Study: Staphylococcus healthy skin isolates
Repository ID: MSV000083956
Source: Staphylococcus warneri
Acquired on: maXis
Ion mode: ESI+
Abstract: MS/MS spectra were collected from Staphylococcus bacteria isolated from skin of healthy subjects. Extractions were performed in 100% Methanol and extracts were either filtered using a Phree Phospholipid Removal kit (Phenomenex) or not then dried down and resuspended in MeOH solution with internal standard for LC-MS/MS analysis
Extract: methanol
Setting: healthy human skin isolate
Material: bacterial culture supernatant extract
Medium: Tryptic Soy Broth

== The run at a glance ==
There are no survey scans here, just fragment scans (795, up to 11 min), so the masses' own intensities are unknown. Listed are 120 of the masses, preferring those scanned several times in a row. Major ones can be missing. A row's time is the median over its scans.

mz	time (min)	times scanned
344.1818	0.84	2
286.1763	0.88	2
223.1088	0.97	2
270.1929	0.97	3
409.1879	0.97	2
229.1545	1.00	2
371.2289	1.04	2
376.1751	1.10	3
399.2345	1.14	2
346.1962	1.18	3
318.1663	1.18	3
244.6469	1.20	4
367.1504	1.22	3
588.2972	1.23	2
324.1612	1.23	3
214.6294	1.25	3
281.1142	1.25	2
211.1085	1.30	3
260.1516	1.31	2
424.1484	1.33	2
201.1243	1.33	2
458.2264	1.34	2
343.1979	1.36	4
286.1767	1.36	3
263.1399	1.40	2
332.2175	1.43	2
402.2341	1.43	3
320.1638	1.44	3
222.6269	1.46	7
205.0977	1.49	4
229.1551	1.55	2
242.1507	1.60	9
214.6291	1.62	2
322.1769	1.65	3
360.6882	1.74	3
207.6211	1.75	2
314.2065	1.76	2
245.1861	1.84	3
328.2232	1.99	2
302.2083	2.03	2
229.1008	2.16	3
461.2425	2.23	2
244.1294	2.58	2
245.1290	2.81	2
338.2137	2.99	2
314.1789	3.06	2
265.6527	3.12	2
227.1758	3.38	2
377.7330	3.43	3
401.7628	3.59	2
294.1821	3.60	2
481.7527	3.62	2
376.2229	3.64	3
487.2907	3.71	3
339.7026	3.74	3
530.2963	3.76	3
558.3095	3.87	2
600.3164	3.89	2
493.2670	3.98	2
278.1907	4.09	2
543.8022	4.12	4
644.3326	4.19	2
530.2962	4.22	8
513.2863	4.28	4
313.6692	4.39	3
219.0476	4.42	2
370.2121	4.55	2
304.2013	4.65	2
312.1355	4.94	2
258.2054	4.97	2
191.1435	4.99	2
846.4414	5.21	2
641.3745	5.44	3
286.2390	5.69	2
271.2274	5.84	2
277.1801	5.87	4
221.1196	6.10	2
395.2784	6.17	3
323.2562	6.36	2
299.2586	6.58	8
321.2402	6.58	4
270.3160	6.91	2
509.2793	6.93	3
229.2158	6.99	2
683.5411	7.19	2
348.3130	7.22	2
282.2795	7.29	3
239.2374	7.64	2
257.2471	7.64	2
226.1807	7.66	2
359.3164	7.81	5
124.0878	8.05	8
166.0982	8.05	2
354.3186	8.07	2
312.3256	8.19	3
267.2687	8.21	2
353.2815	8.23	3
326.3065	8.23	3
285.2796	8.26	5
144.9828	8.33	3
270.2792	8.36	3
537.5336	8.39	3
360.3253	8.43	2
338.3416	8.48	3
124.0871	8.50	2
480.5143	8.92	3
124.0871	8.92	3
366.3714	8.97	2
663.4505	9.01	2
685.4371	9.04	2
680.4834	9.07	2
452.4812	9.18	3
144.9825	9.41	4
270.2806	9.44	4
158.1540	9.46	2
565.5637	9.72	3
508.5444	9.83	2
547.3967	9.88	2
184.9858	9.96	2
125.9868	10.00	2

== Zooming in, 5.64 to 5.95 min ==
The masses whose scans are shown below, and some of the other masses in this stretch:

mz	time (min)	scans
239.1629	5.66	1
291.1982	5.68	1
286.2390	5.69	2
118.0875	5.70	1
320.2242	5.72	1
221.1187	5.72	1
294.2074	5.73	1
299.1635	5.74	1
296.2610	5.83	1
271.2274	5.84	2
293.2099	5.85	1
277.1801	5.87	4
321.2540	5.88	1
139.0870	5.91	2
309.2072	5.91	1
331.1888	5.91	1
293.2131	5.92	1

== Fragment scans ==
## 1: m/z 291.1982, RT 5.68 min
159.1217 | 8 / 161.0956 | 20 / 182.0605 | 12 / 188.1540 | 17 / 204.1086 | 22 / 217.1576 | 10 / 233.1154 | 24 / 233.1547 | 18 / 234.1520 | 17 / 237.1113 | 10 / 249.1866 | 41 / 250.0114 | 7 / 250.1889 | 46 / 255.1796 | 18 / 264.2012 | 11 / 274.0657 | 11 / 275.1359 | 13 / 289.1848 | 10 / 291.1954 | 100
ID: Composition C18H27O3+; not identified further. This scan alone may not settle the call.

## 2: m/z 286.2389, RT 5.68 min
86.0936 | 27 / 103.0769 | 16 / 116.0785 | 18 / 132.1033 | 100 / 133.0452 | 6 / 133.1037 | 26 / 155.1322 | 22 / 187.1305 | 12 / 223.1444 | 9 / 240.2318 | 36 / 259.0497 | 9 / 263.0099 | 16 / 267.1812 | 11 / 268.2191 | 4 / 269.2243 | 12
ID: Precursor loses CH2O2 to 240.2318. Formula candidates: C16H32NO3+, score 0.57. If right, neutral C16H31NO3, [M+H]+. Under C16H32NO3+: peaks explained: 240.2318 C15H30NO+, 187.1305 C10H19O3+, 132.1033 C6H14NO2+, 103.0769 C5H11O2+. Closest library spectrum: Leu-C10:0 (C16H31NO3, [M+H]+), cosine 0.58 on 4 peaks; too weak to name it.

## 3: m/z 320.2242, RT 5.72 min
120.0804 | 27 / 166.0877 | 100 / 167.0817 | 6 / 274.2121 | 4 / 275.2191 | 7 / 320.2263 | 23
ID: C19H30NO3+; most likely C19H29NO3 as [M+H]+. No structure assigned. This scan alone may not settle the call. Confidence 0.91.
Fragment ions:
- 166.0877: C9H12NO2+
- 120.0804: C8H10N+

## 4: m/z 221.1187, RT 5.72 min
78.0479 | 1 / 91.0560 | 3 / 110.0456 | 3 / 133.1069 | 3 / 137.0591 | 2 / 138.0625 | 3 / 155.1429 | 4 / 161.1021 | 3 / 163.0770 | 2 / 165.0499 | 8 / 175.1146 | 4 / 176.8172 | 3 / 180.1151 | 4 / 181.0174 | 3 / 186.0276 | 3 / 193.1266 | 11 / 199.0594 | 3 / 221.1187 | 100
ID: Composition C13H17O3+; not identified further. This scan alone may not settle the call.

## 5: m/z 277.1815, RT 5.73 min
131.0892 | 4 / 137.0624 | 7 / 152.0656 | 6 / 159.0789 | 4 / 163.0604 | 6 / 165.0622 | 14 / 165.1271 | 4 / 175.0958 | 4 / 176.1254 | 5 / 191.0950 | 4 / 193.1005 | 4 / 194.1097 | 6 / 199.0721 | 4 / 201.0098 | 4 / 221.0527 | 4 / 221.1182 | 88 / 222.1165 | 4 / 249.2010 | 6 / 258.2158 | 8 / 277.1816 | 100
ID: Tentative composition C17H25O3+. This scan alone may not settle the call. Confidence 0.85.
Fragment ions:
- 277.1816: C17H25O3+ precursor
- 221.1182: C13H17O3+ loss of C4H8
- 193.1005: C15H13+
- 165.1271: C11H17O+
- 159.0789: C11H11O+

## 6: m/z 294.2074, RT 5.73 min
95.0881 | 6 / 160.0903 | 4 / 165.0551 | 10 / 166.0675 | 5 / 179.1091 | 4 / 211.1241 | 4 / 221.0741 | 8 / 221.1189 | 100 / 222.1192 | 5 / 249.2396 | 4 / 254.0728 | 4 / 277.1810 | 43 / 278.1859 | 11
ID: Composition C17H28NO3+; not identified further. Confidence 0.93.
Fragment ions:
- 277.1810: C17H25O3+ loss of NH3
- 221.1189: C13H17O3+ loss of C4H11N
- 165.0551: C9H9O3+

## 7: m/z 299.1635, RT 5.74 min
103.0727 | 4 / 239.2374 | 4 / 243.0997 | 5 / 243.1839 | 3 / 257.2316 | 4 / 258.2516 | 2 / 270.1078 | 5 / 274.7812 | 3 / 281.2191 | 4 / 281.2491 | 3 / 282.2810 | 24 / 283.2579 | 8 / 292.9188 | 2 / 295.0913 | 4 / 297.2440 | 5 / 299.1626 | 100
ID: Tentative composition C17H24NaO3+. Another ion of the same compound would help confirm this.

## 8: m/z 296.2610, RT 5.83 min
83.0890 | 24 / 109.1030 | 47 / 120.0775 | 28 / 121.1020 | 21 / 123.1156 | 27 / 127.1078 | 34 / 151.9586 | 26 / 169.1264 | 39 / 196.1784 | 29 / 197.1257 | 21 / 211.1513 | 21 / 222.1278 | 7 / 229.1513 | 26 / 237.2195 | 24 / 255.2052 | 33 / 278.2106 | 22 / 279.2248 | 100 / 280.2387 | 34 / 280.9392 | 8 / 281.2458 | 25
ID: Tentative composition C18H34NO2+. This scan alone may not settle the call. Much of the strong signal is not assigned to this ion.

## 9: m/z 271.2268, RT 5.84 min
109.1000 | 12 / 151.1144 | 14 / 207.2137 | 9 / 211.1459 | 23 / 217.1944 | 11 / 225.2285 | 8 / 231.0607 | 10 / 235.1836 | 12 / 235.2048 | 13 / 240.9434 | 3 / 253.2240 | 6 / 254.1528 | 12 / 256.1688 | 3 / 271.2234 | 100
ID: Tentative composition C16H31O3+. This scan alone may not settle the call.

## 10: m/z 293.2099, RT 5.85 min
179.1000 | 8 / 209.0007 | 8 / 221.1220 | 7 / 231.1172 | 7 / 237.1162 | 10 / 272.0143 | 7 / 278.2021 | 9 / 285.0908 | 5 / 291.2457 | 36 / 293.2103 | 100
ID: Tentative composition C18H29O3+. This scan alone may not settle the call.

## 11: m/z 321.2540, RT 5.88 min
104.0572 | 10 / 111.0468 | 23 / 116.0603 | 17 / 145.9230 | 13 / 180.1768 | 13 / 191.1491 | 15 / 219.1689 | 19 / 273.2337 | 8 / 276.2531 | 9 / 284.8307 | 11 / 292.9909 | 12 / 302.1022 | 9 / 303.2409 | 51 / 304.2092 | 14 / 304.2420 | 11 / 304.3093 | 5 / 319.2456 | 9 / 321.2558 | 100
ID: Tentative composition C19H33N2O2+. This scan alone may not settle the call.

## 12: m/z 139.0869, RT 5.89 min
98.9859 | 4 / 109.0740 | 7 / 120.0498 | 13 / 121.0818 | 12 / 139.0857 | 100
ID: Tentative composition C7H11N2O+. This scan alone may not settle the call.

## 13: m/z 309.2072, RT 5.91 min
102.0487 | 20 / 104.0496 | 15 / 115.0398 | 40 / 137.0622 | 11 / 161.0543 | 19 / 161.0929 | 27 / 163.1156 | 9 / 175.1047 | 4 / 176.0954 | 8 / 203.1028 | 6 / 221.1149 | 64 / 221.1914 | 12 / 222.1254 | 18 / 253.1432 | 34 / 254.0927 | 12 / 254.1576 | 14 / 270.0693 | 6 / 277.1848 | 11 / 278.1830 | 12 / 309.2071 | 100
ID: Tentative composition C18H29O4+. This scan alone may not settle the call. Confidence 0.77.
Fragment ions:
- 309.2071: C18H29O4+ precursor
- 253.1432: C14H21O4+ loss of C4H8
- 221.1914: C15H25O+ loss of C3H4O3
- 221.1149: C13H17O3+ loss of C5H12O
- 115.0398: C5H7O3+

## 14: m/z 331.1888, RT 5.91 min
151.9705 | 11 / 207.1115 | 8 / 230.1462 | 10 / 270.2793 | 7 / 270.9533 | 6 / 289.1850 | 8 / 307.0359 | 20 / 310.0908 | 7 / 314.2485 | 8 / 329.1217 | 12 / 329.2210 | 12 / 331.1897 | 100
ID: Tentative composition C18H28NaO4+. Another ion of the same compound would help confirm this.

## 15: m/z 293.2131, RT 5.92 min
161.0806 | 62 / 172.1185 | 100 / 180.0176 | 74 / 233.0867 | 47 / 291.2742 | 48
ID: Tentative composition C18H29O3+. This scan alone may not settle the call.

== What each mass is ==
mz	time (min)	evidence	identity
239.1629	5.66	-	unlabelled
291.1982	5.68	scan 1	probably C18H27O3+
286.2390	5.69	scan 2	unlabelled
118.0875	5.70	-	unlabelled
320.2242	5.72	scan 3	probably C19H29NO3 [M+H]+
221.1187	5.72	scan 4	probably C13H17O3+
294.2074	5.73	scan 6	C17H28NO3+
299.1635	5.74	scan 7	tentatively C17H24NaO3+
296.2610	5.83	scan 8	tentatively C18H34NO2+ (the spectrum may be mixed)
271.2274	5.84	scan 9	tentatively C16H31O3+
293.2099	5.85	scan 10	tentatively C18H29O3+
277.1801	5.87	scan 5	tentatively C17H25O3+
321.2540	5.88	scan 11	tentatively C19H33N2O2+
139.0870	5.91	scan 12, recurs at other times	tentatively C7H11N2O+ (perhaps background, or a peak's tail)
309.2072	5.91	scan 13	tentatively C18H29O4+
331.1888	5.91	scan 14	tentatively C18H28NaO4+
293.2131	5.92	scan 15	tentatively C18H29O3+